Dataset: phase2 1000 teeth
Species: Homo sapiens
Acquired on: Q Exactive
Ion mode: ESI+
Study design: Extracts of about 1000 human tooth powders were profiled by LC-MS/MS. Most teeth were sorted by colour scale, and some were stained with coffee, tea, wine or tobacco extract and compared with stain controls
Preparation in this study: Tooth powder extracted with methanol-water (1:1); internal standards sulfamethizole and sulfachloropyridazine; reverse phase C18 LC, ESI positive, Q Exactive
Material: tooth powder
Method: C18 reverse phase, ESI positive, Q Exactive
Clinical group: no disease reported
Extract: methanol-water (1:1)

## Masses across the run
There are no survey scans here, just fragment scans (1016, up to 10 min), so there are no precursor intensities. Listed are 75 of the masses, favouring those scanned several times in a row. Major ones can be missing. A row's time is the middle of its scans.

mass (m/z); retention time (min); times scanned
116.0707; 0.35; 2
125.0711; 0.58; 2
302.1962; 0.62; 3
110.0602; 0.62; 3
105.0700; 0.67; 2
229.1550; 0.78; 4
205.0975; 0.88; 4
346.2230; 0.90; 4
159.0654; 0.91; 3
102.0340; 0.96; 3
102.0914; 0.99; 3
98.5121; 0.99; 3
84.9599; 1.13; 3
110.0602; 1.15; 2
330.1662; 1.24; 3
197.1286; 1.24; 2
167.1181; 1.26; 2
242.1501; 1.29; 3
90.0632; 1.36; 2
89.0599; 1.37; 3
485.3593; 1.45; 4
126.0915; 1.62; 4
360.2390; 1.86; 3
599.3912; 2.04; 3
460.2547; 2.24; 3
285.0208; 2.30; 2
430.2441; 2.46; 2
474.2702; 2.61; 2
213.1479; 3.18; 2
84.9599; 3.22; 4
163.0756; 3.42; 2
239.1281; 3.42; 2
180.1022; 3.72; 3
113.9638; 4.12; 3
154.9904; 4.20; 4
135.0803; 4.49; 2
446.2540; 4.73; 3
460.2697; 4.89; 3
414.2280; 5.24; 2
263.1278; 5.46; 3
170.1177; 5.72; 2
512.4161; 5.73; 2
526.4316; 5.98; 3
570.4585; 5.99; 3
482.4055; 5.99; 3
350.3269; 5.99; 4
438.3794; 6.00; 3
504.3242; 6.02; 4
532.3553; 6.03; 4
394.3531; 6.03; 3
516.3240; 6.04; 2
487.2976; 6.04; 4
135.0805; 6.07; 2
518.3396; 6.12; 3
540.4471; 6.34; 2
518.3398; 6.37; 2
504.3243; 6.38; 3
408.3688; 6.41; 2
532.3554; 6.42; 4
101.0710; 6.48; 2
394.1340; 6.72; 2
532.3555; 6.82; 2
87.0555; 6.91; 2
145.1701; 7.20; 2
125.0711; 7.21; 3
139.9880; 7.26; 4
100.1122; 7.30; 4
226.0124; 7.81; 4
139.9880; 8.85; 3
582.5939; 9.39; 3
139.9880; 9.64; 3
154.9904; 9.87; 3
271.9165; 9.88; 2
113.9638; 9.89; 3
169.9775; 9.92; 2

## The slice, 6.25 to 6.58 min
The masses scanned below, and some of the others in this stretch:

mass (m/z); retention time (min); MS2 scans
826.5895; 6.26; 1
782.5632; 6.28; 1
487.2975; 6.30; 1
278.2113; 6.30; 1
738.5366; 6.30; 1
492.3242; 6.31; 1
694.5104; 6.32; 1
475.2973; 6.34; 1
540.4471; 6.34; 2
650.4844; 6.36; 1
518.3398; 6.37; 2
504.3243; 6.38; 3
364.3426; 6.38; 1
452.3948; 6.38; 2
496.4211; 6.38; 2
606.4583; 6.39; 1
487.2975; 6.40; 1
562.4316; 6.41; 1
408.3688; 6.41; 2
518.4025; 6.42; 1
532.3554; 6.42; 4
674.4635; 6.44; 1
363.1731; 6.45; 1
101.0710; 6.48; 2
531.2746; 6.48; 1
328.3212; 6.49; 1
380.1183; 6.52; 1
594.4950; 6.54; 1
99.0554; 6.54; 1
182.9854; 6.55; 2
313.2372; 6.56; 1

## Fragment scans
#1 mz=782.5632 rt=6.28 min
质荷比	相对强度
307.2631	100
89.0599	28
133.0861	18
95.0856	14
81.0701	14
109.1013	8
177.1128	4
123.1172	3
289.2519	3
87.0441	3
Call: Ion C40H80NO13+, likely [M+NH4]+ of C40H76O13; structure open.
Ranked candidates for C40H76O13 [M+NH4]+:
  CCCCCC=CCC=CCCCCCCCC(=O)OCCOCCOCCOCCOCCOCCOCCOCCOCCOCCOCCO (in silico): 20%
  something else: 80%
Peak formulas, by exact mass:
  81.0701 C6H9+
  89.0599 C4H9O2+
  95.0856 C7H11+
  109.1013 C8H13+
  133.0861 C6H13O3+
  307.2631 C20H35O2+

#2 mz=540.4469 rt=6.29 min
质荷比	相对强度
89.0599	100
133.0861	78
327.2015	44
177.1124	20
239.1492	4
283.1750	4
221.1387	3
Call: [M+NH4]+ of C28H58O8; a weak lead is CCCCCCCCCCCCCCOCCOCCOCCOCCOCCOCCOCCO or something close to it.
Peak formulas, by exact mass:
  327.2015 C14H31O8+

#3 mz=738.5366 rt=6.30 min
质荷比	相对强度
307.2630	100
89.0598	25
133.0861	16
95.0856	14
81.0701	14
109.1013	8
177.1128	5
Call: [M+NH4]+ of C38H72O12; a weak lead is CCCCCC=CCC=CCCCCCCCC(=O)OCCOCCOCCOCCOCCOCCOCCOCCOCCOCCO or something close to it.
Peak formulas, by exact mass:
  81.0701 C6H9+
  89.0598 C4H9O2+
  95.0856 C7H11+
  109.1013 C8H13+
  133.0861 C6H13O3+
  177.1128 C8H17O4+
  307.2630 C20H35O2+

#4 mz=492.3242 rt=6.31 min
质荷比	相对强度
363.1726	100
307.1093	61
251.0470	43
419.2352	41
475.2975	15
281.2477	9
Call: Tentatively bis(2,4-ditert-butylphenyl) hydrogen phosphate, CC(C)(C)c1ccc(OP(=O)(O)Oc2ccc(C(C)(C)C)cc2C(C)(C)C)c(C(C)(C)C)c1 (C28H43O4P, [M+NH4]+).
Ranked candidates for C28H43O4P [M+NH4]+:
  bis(2,4-ditert-butylphenyl) hydrogen phosphate, CC(C)(C)c1ccc(OP(=O)(O)Oc2ccc(C(C)(C)C)cc2C(C)(C)C)c(C(C)(C)C)c1: 63%
  bis(2,6-ditert-butylphenyl) hydrogen phosphate, CC(C)(C)c1cccc(C(C)(C)C)c1OP(=O)(O)Oc1c(C(C)(C)C)cccc1C(C)(C)C: 4%
  bis(3,5-ditert-butylphenyl) hydrogen phosphate, CC(C)(C)c1cc(OP(=O)(O)Oc2cc(C(C)(C)C)cc(C(C)(C)C)c2)cc(C(C)(C)C)c1: 3%
  something else: 30%
Peak formulas, by exact mass:
  251.0470 C12H12O4P+
  307.1093 C16H20O4P+
  363.1726 C20H28O4P+
  419.2352 C24H36O4P+ loss of C4H11N
  475.2975 C28H44O4P+ loss of NH3

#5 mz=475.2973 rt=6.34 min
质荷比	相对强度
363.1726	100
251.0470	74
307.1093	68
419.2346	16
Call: Elutes with scan 4, and the two masses fit one molecule, C28H43O4P, as [M+NH4]+ there and [M+H]+ here. Tentatively bis(2,4-ditert-butylphenyl) hydrogen phosphate, CC(C)(C)c1ccc(OP(=O)(O)Oc2ccc(C(C)(C)C)cc2C(C)(C)C)c(C(C)(C)C)c1 (C28H43O4P, [M+H]+).
Ranked candidates for C28H43O4P [M+H]+:
  bis(2,4-ditert-butylphenyl) hydrogen phosphate, CC(C)(C)c1ccc(OP(=O)(O)Oc2ccc(C(C)(C)C)cc2C(C)(C)C)c(C(C)(C)C)c1: 51%
  something else: 49%
Peak formulas, by exact mass:
  251.0470 C12H12O4P+
  307.1093 C16H20O4P+
  363.1726 C20H28O4P+
  419.2346 C24H36O4P+ loss of C4H8

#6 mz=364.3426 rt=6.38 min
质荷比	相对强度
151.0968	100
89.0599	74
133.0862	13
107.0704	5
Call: [M+NH4]+ of C20H42O4; a weak lead is 2-[2-(2-tetradecoxyethoxy)ethoxy]ethanol, CCCCCCCCCCCCCCOCCOCCOCCO or something close to it. Likely class: Organooxygen compounds.
Peak formulas, by exact mass:
  107.0704 C4H11O3+
  151.0968 C6H15O4+

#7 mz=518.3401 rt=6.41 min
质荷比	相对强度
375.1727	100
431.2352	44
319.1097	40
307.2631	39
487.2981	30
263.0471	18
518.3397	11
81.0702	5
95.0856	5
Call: Precursor loses CH5N to 487.2981. By mass alone: 95.0856 C7H11+, 81.0702 C6H9+. Candidate ion formulas, none certain: C30H49NO4P+ 0.45. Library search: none.

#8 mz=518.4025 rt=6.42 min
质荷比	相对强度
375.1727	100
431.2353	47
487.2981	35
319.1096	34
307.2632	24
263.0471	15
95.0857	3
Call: Ion formula C26H57NNaO7+; adduct and structure open. This ion alone may not settle the call. Some main peaks are unassigned, so the spectrum may be mixed.

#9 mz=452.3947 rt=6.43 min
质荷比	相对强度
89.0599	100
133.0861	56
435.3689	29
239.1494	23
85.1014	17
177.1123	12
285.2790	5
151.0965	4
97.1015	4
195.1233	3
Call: [M+NH4]+ of C24H50O6; a weak lead is CCCCCCCCCCCCCCOCCOCCOCCOCCOCCO or something close to it.
Peak formulas, by exact mass:
  85.1014 C6H13+
  239.1494 C10H23O6+
  435.3689 C24H51O6+ loss of NH3

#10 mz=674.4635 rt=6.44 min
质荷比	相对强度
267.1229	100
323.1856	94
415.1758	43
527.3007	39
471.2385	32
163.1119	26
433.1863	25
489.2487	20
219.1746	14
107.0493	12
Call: [M+NH4]+ of C39H60O8, probably CC(C)(C)c1cc(CCC(=O)OCC(CO)(CO)COC(=O)CCc2cc(C(C)(C)C)c(O)c(C(C)(C)C)c2)cc(C(C)(C)C)c1O.
Ranked candidates for C39H60O8 [M+NH4]+:
  CC(C)(C)c1cc(CCC(=O)OCC(CO)(CO)COC(=O)CCc2cc(C(C)(C)C)c(O)c(C(C)(C)C)c2)cc(C(C)(C)C)c1O: 77%
  something else: 23%
Peak formulas, by exact mass:
  107.0493 C7H7O+ hydroxybenzyl
  163.1119 C11H15O+
  219.1746 C15H23O+ (*Cc1cc(C(C)(C)C)c(O)c(C(C)(C)C)c1)
  267.1229 C14H19O5+
  323.1856 C18H27O5+
  433.1863 C23H29O8+
  489.2487 C27H37O8+

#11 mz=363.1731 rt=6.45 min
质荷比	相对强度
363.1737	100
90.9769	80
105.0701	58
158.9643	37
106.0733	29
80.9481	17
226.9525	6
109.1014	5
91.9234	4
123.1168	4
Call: Ion formula C20H28O4P+; adduct and structure open. Possibly formed in the source.

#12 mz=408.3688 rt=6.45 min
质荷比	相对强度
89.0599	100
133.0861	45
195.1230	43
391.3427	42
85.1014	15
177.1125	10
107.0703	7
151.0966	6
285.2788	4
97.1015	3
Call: [M+NH4]+ of C22H46O5; a weak lead is 2-[2-[2-(2-tetradecoxyethoxy)ethoxy]ethoxy]ethanol, CCCCCCCCCCCCCCOCCOCCOCCOCCO or something close to it.
Peak formulas, by exact mass:
  85.1014 C6H13+
  107.0703 C4H11O3+
  151.0966 C6H15O4+
  195.1230 C8H19O5+
  391.3427 C22H47O5+ loss of NH3

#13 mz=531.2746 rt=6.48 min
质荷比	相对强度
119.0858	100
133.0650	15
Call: Candidate ion formulas, none certain: C33H39O6+ 0.81. Assuming C33H39O6+: peaks explained: 133.0650 C9H9O+, 119.0858 C9H11+. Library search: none.

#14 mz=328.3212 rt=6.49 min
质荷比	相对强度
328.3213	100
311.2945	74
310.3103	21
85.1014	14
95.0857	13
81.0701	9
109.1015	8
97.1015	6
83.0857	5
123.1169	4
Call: [M+H]+ of C20H41NO2; probably NAE 18:0, CCCCCCCCCCCCCCCCCC(=O)NCCO or a near isomer.
Peak formulas, by exact mass:
  81.0701 C6H9+
  83.0857 C6H11+
  85.1014 C6H13+
  95.0857 C7H11+
  97.1015 C7H13+
  109.1015 C8H13+
  123.1169 C9H15+
  310.3103 C20H40NO+ loss of H2O
  311.2945 C20H39O2+ loss of NH3
  328.3213 precursor

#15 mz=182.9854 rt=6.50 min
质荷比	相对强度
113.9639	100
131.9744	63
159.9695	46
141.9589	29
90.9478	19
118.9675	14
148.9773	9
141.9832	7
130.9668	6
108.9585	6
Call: Likely inorganic or metal-containing ion.

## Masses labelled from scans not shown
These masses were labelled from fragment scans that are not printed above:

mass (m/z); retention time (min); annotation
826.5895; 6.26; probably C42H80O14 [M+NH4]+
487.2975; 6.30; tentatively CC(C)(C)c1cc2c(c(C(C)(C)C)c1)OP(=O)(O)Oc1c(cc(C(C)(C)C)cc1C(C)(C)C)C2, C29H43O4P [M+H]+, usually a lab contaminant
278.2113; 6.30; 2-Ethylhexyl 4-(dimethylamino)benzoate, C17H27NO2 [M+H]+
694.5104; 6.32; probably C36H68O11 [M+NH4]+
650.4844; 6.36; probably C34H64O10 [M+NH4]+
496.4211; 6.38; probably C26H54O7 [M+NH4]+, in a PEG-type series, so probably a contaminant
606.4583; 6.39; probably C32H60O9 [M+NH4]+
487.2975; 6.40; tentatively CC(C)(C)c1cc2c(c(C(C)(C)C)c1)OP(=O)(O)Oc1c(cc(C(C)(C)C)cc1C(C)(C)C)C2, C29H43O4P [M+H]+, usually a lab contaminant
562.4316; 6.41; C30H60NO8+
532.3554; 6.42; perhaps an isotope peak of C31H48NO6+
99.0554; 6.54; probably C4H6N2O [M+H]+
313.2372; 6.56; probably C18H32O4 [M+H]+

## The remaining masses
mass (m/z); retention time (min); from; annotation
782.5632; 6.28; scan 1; probably C40H76O13 [M+NH4]+
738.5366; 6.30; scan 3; tentatively CCCCCC=CCC=CCCCCCCCC(=O)OCCOCCOCCOCCOCCOCCOCCOCCOCCOCCO or an isomer, C38H72O12 [M+NH4]+, usually a lab contaminant
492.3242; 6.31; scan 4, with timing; probably [M+NH4]+ of the molecule that gives 475.2973 (C28H43O4P), usually a lab contaminant
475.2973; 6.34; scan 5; tentatively bis(2,4-ditert-butylphenyl) hydrogen phosphate, C28H43O4P [M+H]+, usually a lab contaminant
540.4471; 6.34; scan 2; tentatively CCCCCCCCCCCCCCOCCOCCOCCOCCOCCOCCOCCO or an isomer, C28H58O8 [M+NH4]+, usually a lab contaminant
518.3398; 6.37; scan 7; unlabelled
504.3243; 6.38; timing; probably [M+NH4]+ of the molecule that gives 487.2975 (C29H43O4P), usually a lab contaminant
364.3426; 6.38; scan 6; tentatively 2-[2-(2-tetradecoxyethoxy)ethoxy]ethanol or an isomer, C20H42O4 [M+NH4]+, usually a lab contaminant
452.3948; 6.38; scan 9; tentatively CCCCCCCCCCCCCCOCCOCCOCCOCCOCCO or an isomer, C24H50O6 [M+NH4]+, usually a lab contaminant
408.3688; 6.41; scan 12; tentatively 2-[2-[2-(2-tetradecoxyethoxy)ethoxy]ethoxy]ethanol or an isomer, C22H46O5 [M+NH4]+, usually a lab contaminant
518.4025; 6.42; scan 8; probably C26H57NNaO7+ (the spectrum may be mixed)
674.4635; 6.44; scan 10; likely CC(C)(C)c1cc(CCC(=O)OCC(CO)(CO)COC(=O)CCc2cc(C(C)(C)C)c(O)c(C(C)(C)C)c2)cc(C(C)(C)C)c1O, C39H60O8 [M+NH4]+, usually a lab contaminant
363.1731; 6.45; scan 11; probably C20H28O4P+
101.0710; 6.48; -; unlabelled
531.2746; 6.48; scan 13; unlabelled
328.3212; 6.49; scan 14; likely NAE 18:0 or an isomer, C20H41NO2 [M+H]+
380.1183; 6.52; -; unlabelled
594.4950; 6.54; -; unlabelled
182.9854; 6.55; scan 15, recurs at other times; probably an inorganic or metal-containing ion (perhaps background, or a peak's tail)

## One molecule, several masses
- At 6.30 min, 2 masses probably come from one molecule, tentatively CC(C)(C)c1cc2c(c(C(C)(C)C)c1)OP(=O)(O)Oc1c(cc(C(C)(C)C)cc1C(C)(C)C)C2 (C29H43O4P), usually a lab contaminant: 487.2975 [M+H]+ and 504.3243 [M+NH4]+.
- At 6.34 min, 2 masses probably come from one molecule, tentatively bis(2,4-ditert-butylphenyl) hydrogen phosphate (C28H43O4P), usually a lab contaminant: 475.2973 [M+H]+ and 492.3242 [M+NH4]+.